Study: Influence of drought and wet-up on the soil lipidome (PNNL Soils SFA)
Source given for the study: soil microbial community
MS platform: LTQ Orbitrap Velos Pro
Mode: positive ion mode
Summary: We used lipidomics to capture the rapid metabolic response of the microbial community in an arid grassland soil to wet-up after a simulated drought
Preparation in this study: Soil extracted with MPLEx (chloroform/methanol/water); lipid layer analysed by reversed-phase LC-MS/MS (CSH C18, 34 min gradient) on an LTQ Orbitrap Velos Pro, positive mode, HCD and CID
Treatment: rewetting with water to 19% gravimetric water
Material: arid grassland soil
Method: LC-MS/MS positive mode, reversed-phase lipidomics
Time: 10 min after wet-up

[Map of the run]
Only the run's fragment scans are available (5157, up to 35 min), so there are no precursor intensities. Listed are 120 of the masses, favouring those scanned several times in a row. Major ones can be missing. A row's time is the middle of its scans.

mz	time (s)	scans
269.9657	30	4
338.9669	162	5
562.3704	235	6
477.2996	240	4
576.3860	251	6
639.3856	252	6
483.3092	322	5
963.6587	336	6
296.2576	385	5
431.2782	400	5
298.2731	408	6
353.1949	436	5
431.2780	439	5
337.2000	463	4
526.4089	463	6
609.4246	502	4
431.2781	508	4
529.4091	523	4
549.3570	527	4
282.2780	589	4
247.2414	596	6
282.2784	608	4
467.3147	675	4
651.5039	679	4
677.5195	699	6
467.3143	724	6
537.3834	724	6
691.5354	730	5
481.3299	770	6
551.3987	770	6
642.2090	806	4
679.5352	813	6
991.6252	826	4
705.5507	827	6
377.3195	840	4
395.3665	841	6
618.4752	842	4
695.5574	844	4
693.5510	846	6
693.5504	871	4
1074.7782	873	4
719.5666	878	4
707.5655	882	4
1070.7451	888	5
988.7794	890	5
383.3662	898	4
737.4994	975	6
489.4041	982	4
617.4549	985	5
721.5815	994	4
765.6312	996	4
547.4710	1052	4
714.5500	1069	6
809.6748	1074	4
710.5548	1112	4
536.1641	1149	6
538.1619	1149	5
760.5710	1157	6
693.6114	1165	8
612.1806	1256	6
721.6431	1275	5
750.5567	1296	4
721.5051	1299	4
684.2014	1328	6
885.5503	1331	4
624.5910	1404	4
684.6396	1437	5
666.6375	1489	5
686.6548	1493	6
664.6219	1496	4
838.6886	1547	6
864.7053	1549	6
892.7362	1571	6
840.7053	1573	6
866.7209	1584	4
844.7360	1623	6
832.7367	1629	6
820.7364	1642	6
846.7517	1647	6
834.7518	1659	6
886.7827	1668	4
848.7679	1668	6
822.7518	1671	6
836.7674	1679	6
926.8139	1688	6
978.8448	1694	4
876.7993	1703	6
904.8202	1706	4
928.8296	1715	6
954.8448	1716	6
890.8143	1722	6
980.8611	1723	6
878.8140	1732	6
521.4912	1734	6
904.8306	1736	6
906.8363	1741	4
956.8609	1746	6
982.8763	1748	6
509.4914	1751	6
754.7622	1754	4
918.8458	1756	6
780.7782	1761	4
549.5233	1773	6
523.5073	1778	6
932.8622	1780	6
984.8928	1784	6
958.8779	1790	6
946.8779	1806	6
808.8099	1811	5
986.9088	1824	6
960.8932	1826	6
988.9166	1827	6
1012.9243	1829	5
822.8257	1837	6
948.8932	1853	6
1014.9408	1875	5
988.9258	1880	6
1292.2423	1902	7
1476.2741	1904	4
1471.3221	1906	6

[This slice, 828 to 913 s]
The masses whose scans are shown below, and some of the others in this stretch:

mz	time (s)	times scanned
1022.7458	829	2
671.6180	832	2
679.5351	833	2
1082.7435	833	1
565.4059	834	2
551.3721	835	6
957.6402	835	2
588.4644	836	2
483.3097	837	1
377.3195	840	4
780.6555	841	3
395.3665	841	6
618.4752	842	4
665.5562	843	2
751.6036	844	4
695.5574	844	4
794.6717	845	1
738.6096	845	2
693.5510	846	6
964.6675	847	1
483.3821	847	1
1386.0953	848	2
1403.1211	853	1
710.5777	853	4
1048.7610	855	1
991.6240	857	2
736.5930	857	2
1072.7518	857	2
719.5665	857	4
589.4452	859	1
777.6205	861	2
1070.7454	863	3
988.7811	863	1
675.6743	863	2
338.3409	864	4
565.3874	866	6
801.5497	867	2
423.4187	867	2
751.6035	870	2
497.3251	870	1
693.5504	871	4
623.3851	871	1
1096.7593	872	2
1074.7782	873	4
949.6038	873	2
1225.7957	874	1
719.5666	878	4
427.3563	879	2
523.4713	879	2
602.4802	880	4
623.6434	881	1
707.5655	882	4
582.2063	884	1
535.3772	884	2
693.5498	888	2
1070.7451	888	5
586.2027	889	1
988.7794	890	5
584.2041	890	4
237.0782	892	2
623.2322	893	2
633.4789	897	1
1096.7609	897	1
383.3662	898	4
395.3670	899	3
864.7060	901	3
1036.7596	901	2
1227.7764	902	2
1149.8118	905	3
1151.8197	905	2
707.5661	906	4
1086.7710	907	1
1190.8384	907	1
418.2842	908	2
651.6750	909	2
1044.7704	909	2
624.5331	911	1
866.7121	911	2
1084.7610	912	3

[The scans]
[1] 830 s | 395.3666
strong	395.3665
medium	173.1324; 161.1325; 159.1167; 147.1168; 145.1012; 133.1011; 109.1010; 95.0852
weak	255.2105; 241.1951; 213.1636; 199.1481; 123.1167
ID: Best ion formula, uncertain: C29H47+. Estimated probability 0.88.
Candidates, with the chance of each: 0.19 Ikshusterol, CCC(CCC(C)C1CCC2C3C(O)C=C4CC(O)CCC4(C)C3CCC12C)C(C)C as [M+H-2H2O]+; 0.04 Stigmast-4-ene-3,6-diol, CCC(CCC(C)C1CCC2C3CC(O)C4=CC(O)CCC4(C)C3CCC12C)C(C)C as [M+H-2H2O]+; 0.04 CCC(CCC(C)C1CCC2C3C=CC4=CC=CCC4(C)C3CCC12C)C(C)C as [M+H]+; 0.73 not listed
Annotated peaks: m/z 95.0852 C7H11+; m/z 109.1010 C8H13+; m/z 123.1167 C9H15+; m/z 133.1011 C10H13+; m/z 145.1012 C11H13+; m/z 147.1168 C11H15+; m/z 159.1167 C12H15+; m/z 161.1325 C12H17+; m/z 173.1324 C13H17+; m/z 199.1481 C15H19+; m/z 213.1636 C16H21+; m/z 241.1951 C18H25+; m/z 255.2105 C19H27+; m/z 395.3665 precursor

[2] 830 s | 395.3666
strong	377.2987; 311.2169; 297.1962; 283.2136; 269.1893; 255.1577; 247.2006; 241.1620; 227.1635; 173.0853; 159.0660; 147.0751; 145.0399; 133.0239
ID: Best ion formula, uncertain: C29H47+. This scan alone may not settle the call. Some main peaks are unassigned, so the spectrum may be mixed.

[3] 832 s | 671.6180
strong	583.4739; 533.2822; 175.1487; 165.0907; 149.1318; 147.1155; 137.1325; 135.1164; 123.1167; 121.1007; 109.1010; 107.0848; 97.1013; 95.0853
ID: By mass alone: 149.1318 C11H17+, 137.1325 C10H17+, 135.1164 C10H15+, 123.1167 C9H15+, 121.1007 C9H13+, 109.1010 C8H13+, 107.0848 C8H11+, 97.1013 C7H13+, 95.0853 C7H11+. No confident formula. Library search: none.

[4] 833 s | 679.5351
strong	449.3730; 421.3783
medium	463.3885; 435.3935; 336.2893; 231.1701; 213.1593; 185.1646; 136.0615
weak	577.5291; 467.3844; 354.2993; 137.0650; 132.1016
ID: Tentative formulas, best first: C36H76N2O7P+, score 0.24. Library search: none.

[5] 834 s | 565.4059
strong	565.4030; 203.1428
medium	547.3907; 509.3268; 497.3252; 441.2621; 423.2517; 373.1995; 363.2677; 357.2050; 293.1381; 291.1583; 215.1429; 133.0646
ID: No confident formula. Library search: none.

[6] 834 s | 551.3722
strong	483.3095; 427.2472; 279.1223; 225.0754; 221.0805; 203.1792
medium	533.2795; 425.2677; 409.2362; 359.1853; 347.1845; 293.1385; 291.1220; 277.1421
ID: Best ion formula, uncertain: C35H51O5+. Estimated probability 0.72.
Candidates for C35H50O5 [M+H]+, with the chance of each: 0.06 CC(C)=CCCC1(C)C(CC=C(C)C)CC2(CC=C(C)C)C(=O)C1(C(=O)C(C)C)C(=O)C1=C2OC(C)(C)C2OC12 (in silico); 0.04 CC(C)=CCCC(C)=CCC12CC3C(C4OC4(C)C)C(CC=C(C)C)(C1=O)C(=O)C(C(=O)C(C)C)(C2=O)C3(C)C; 0.90 not listed
Annotated peaks: m/z 203.1792 C15H23+; m/z 221.0805 C12H13O4+; m/z 225.0754 C11H13O5+; m/z 277.1421 C16H21O4+; m/z 279.1223 C15H19O5+; m/z 291.1220 C16H19O5+; m/z 293.1385 C16H21O5+; m/z 347.1845 C20H27O5+; m/z 359.1853 C21H27O5+; m/z 409.2362 C26H33O4+; m/z 425.2677 C27H37O4+; m/z 427.2472 C26H35O5+; m/z 483.3095 C30H43O5+ (loss of C5H8)

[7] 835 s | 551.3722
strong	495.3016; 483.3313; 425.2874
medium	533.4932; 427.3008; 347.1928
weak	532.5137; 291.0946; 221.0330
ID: Best ion formula, uncertain: C35H51O5+. This scan alone may not settle the call. Some main peaks are unassigned, so the spectrum may be mixed.

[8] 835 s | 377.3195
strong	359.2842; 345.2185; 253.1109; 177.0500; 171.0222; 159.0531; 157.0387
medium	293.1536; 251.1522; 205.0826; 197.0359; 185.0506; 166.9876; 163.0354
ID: Ion formula C28H41+; adduct and structure open. This scan alone may not settle the call. Some main peaks are unassigned, so the spectrum may be mixed.

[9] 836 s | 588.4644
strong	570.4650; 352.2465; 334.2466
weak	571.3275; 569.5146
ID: Best ion formula, uncertain: C33H66NO5S+. Some main peaks are unassigned, so the spectrum may be mixed.

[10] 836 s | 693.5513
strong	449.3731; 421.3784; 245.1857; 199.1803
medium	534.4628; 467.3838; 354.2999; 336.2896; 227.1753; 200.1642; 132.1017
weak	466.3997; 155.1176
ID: By mass alone: 132.1017 C6H14NO2+. Tentative formulas, best first: C37H78N2O7P+, score 0.38. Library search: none.

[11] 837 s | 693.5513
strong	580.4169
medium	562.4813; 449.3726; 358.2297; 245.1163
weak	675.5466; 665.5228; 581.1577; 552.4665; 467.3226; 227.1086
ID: Tentative formulas, best first: C37H78N2O7P+, score 0.41. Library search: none.

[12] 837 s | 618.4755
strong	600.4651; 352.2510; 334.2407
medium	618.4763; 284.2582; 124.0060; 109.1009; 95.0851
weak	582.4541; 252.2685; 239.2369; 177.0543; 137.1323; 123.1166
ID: Tentatively CCCCCCCCCCCC=CCCCCCCC(O)C(=O)NC(CS(=O)(=O)O)C(O)CCCCCCCCCC or a related isomer (C34H67NO6S, [M+H]+). Estimated probability 0.52. Likely class: Fatty Acyls.
Annotated peaks: m/z 95.0851 C7H11+; m/z 109.1009 C8H13+; m/z 123.1166 C9H15+; m/z 124.0060 C2H6NO3S+; m/z 177.0543 C10H9O3+; m/z 284.2582 C17H34NO2+; m/z 334.2407 C17H36NO3S+; m/z 352.2510 C17H38NO4S+; m/z 582.4541 C34H64NO4S+ (loss of 2 H2O); m/z 600.4651 C34H66NO5S+ (loss of H2O); m/z 618.4763 precursor

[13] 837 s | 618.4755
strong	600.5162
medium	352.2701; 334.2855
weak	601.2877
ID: Ion formula C34H68NO6S+; adduct and structure open. This scan alone may not settle the call. Some main peaks are unassigned, so the spectrum may be mixed.

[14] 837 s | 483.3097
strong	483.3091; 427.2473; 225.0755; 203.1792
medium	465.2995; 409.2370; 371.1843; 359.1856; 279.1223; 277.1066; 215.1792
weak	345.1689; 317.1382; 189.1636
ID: Best ion formula, uncertain: C30H43O5+. Possibly formed in the source. Estimated probability 0.78.
Annotated peaks: m/z 189.1636 C14H21+; m/z 203.1792 C15H23+; m/z 215.1792 C16H23+; m/z 225.0755 C11H13O5+; m/z 277.1066 C15H17O5+; m/z 279.1223 C15H19O5+; m/z 359.1856 C21H27O5+; m/z 371.1843 C22H27O5+; m/z 409.2370 C26H33O4+ (loss of C4H10O); m/z 427.2473 C26H35O5+ (loss of C4H8); m/z 465.2995 C30H41O4+ (loss of H2O); m/z 483.3091 precursor

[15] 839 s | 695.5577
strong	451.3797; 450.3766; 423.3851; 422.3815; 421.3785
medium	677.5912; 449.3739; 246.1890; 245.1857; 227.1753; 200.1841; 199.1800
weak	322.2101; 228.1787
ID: Reads as inorganic or metal-containing ion. This scan alone may not settle the call. Estimated probability 0.77.

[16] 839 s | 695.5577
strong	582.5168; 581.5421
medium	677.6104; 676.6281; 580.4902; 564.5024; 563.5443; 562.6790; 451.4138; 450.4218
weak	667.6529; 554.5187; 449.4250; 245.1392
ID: Reads as inorganic or metal-containing ion. Estimated probability 0.65.

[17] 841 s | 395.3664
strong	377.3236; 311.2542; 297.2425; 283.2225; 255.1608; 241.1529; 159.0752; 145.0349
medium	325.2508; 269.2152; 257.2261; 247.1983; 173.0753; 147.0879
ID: Best ion formula, uncertain: C29H47+. This scan alone may not settle the call. Some main peaks are unassigned, so the spectrum may be mixed.

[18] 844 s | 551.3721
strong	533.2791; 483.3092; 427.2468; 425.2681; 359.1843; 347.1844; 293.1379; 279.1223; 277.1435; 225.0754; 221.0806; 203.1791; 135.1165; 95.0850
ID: Best ion formula, uncertain: C35H51O5+. Estimated probability 0.72.
Candidates for C35H50O5 [M+H]+, with the chance of each: 0.06 CC(C)=CCCC1(C)C(CC=C(C)C)CC2(CC=C(C)C)C(=O)C1(C(=O)C(C)C)C(=O)C1=C2OC(C)(C)C2OC12 (in silico); 0.04 CC(C)=CCCC(C)=CCC12CC3C(C4OC4(C)C)C(CC=C(C)C)(C1=O)C(=O)C(C(=O)C(C)C)(C2=O)C3(C)C; 0.90 not listed
Annotated peaks: m/z 95.0850 C7H11+; m/z 135.1165 C10H15+; m/z 203.1791 C15H23+; m/z 221.0806 C12H13O4+; m/z 225.0754 C11H13O5+; m/z 277.1435 C16H21O4+; m/z 279.1223 C15H19O5+; m/z 293.1379 C16H21O5+; m/z 347.1844 C20H27O5+; m/z 359.1843 C21H27O5+; m/z 425.2681 C27H37O4+; m/z 427.2468 C26H35O5+; m/z 483.3092 C30H43O5+ (loss of C5H8)

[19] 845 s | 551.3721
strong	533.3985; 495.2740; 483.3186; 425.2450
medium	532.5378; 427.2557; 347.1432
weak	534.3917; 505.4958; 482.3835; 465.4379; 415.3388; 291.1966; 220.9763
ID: Best ion formula, uncertain: C35H51O5+. This scan alone may not settle the call. Some main peaks are unassigned, so the spectrum may be mixed.

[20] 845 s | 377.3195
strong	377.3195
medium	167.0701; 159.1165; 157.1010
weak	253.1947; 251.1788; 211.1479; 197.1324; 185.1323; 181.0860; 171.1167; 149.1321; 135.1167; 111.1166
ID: Likely formula C28H44O2 ([M+H-2H2O]+, ion C28H41+). This scan alone may not settle the call. Estimated probability 0.75.
Candidates for C28H44O2 [M+H-2H2O]+, with the chance of each: 0.33 1alpha-hydroxyvitamin D2, C=C1C(=CC=C2CCCC3(C)C2CCC3C(C)C=CC(C)C(C)C)CC(O)CC1O; 0.67 not listed
Annotated peaks: m/z 111.1166 C8H15+; m/z 135.1167 C10H15+; m/z 149.1321 C11H17+; m/z 157.1010 C12H13+; m/z 159.1165 C12H15+; m/z 171.1167 C13H15+; m/z 185.1323 C14H17+; m/z 197.1324 C15H17+; m/z 211.1479 C16H19+; m/z 251.1788 C19H23+; m/z 253.1947 C19H25+; m/z 377.3195 precursor

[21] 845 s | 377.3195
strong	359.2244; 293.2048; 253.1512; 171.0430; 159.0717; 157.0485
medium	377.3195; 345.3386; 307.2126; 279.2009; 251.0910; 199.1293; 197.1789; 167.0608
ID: Best ion formula, uncertain: C28H41+. This scan alone may not settle the call. Some main peaks are unassigned, so the spectrum may be mixed.

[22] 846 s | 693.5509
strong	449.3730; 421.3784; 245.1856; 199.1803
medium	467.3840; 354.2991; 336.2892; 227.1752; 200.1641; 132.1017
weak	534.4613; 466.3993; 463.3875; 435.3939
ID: By mass alone: 132.1017 C6H14NO2+. Tentative formulas, best first: C37H78N2O7P+, score 0.26. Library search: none.

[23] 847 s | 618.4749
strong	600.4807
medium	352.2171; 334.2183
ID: Ion formula C34H68NO6S+; adduct and structure open. This scan alone may not settle the call. Some main peaks are unassigned, so the spectrum may be mixed.

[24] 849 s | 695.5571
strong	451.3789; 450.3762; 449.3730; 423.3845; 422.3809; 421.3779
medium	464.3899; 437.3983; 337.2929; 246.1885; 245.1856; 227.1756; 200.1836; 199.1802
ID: Reads as inorganic or metal-containing ion. This scan alone may not settle the call. Estimated probability 0.78.

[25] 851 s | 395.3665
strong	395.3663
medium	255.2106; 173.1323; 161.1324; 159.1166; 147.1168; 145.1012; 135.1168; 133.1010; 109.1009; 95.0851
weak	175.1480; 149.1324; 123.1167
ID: Best ion formula, uncertain: C29H47+. Estimated probability 0.88. Likely class: Steroids and steroid derivatives.
Candidates, with the chance of each: 0.19 Ikshusterol, CCC(CCC(C)C1CCC2C3C(O)C=C4CC(O)CCC4(C)C3CCC12C)C(C)C as [M+H-2H2O]+; 0.04 Stigmast-4-ene-3,6-diol, CCC(CCC(C)C1CCC2C3CC(O)C4=CC(O)CCC4(C)C3CCC12C)C(C)C as [M+H-2H2O]+; 0.04 CCC(CCC(C)C1CCC2C3C=CC4=CC=CCC4(C)C3CCC12C)C(C)C as [M+H]+; 0.73 not listed
Annotated peaks: m/z 95.0851 C7H11+; m/z 109.1009 C8H13+; m/z 123.1167 C9H15+; m/z 133.1010 C10H13+; m/z 135.1168 C10H15+; m/z 145.1012 C11H13+; m/z 147.1168 C11H15+; m/z 149.1324 C11H17+; m/z 159.1166 C12H15+; m/z 161.1324 C12H17+; m/z 173.1323 C13H17+; m/z 175.1480 C13H19+; m/z 255.2106 C19H27+; m/z 395.3663 precursor

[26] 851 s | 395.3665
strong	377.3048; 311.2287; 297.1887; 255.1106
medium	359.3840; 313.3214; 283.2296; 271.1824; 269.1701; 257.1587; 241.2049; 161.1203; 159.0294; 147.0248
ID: Best ion formula, uncertain: C29H47+. This scan alone may not settle the call. Some main peaks are unassigned, so the spectrum may be mixed.

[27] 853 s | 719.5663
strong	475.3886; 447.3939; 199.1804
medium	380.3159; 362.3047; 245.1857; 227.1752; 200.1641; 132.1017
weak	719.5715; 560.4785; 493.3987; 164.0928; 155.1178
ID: By mass alone: 132.1017 C6H14NO2+. Tentative formulas, best first: C39H80N2O7P+, score 0.31. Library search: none.

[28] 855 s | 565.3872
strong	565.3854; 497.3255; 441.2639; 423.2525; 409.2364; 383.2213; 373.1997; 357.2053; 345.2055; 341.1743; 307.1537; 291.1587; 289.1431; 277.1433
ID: Likely formula C36H52O5 ([M+H]+, ion C36H53O5+). Estimated probability 0.83. Likely class: Prenol lipids.
Annotated peaks: m/z 277.1433 C16H21O4+; m/z 289.1431 C17H21O4+; m/z 291.1587 C17H23O4+; m/z 307.1537 C17H23O5+; m/z 341.1743 C21H25O4+; m/z 345.2055 C21H29O4+; m/z 357.2053 C22H29O4+; m/z 373.1997 C22H29O5+; m/z 383.2213 C24H31O4+; m/z 409.2364 C26H33O4+; m/z 423.2525 C27H35O4+; m/z 441.2639 C27H37O5+; m/z 497.3255 C31H45O5+ (loss of C5H8); m/z 565.3854 precursor

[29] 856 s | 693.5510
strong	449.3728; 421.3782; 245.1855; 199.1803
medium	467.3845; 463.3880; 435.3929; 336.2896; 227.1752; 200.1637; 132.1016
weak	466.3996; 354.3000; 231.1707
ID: By mass alone: 132.1016 C6H14NO2+. Tentative formulas, best first: C37H78N2O7P+, score 0.18. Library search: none.

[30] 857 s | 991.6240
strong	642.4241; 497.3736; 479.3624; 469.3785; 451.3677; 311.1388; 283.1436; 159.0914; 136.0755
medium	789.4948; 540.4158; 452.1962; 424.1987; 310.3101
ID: By mass alone: 159.0914 C10H11N2+, 136.0755 C8H10NO+. Commonly read as 159.0914 (tryptophan immonium), 136.0755 (tyrosine immonium), though other structures fit. No confident formula. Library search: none.

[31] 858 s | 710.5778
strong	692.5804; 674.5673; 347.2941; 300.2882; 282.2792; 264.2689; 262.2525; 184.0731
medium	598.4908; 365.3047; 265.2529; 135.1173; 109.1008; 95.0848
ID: By mass alone: 135.1173 C10H15+, 109.1008 C8H13+, 95.0848 C7H11+. No confident formula. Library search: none.

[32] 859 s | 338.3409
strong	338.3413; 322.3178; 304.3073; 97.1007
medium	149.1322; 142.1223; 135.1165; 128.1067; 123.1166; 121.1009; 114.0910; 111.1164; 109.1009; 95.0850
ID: Ion formula C22H44NO+; adduct and structure open. Estimated probability 0.92.
Annotated peaks: m/z 95.0850 C7H11+; m/z 97.1007 C7H13+; m/z 109.1009 C8H13+; m/z 111.1164 C8H15+; m/z 114.0910 C6H12NO+; m/z 121.1009 C9H13+; m/z 123.1166 C9H15+; m/z 128.1067 C7H14NO+; m/z 135.1165 C10H15+; m/z 142.1223 C8H16NO+; m/z 149.1322 C11H17+; m/z 338.3413 precursor

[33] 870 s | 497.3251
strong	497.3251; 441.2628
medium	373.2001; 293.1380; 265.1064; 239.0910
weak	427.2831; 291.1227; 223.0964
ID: Precursor ion composition C31H45O5+; no structure assigned.
Annotated peaks: m/z 239.0910 C12H15O5+; m/z 265.1064 C14H17O5+; m/z 293.1380 C16H21O5+; m/z 373.2001 C22H29O5+; m/z 441.2628 C27H37O5+ (loss of C4H8); m/z 497.3251 precursor

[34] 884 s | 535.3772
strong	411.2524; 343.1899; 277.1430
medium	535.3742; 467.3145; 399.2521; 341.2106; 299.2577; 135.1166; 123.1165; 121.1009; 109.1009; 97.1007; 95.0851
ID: Best ion formula, uncertain: C35H51O4+. Estimated probability 0.76. Likely class: Prenol lipids.
Annotated peaks: m/z 95.0851 C7H11+; m/z 97.1007 C7H13+; m/z 109.1009 C8H13+; m/z 121.1009 C9H13+; m/z 123.1165 C9H15+; m/z 135.1166 C10H15+; m/z 277.1430 C16H21O4+; m/z 299.2577 C18H35O3+; m/z 341.2106 C22H29O3+; m/z 343.1899 C21H27O4+; m/z 399.2521 C25H35O4+; m/z 411.2524 C26H35O4+; m/z 467.3145 C30H43O4+ (loss of C5H8); m/z 535.3742 precursor

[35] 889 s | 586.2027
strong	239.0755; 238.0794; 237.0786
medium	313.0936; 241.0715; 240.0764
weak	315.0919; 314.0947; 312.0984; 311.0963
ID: Tentative formulas, best first: C31H33NNaO9+, score 0.08. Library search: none.

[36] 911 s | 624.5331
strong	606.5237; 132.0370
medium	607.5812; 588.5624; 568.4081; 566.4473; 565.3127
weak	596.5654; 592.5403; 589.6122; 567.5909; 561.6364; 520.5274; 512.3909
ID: Best ion formula, uncertain: C41H70NO3+. Estimated probability 0.56.
Annotated peaks: m/z 606.5237 C41H68NO2+ (loss of H2O)

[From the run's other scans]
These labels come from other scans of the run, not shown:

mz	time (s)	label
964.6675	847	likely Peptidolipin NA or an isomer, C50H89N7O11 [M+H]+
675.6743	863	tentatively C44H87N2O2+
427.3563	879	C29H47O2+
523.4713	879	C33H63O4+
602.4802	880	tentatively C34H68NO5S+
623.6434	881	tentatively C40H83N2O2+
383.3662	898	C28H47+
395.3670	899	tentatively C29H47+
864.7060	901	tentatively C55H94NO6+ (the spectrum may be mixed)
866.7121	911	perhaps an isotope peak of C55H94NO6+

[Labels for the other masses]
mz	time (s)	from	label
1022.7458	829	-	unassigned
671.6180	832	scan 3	unassigned
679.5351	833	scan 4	unassigned
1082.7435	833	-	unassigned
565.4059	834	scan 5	unassigned
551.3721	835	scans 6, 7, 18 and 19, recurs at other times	tentatively C35H51O5+ (perhaps background, or a peak's tail)
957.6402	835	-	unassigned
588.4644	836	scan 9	tentatively C33H66NO5S+ (the spectrum may be mixed)
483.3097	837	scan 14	tentatively C30H43O5+
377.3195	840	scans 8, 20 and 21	probably C28H44O2 [M+H-2H2O]+
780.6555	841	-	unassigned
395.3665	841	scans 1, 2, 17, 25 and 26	tentatively C29H47+
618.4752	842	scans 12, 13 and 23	tentatively CCCCCCCCCCCC=CCCCCCCC(O)C(=O)NC(CS(=O)(=O)O)C(O)CCCCCCCCCC or an isomer, C34H67NO6S [M+H]+
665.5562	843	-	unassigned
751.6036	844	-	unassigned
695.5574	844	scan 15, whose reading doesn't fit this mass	unassigned
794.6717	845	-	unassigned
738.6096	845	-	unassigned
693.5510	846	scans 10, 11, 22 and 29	unassigned
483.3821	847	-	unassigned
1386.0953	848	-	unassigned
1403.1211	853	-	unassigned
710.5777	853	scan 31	unassigned
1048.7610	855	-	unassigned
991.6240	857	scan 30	unassigned
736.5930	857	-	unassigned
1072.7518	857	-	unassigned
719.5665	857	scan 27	unassigned
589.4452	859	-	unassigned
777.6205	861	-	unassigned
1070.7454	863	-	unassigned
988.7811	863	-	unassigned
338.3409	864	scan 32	C22H44NO+
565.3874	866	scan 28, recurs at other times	probably C36H52O5 [M+H]+ (perhaps background, or a peak's tail)
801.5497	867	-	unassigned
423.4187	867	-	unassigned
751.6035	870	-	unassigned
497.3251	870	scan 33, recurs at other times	C31H45O5+ (perhaps background, or a peak's tail)
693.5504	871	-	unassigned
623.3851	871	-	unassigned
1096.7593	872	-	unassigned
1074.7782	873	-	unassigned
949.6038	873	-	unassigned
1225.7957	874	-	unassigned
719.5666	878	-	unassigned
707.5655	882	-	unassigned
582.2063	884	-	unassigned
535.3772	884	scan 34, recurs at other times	tentatively C35H51O4+ (perhaps background, or a peak's tail)
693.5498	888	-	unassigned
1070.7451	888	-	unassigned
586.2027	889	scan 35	unassigned
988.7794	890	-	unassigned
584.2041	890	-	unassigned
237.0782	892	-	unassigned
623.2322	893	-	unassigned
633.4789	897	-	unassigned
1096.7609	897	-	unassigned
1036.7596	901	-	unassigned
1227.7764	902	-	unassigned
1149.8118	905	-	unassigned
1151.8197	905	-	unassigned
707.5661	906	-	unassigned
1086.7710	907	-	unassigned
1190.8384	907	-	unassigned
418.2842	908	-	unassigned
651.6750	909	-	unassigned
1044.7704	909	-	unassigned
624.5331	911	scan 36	tentatively C41H70NO3+
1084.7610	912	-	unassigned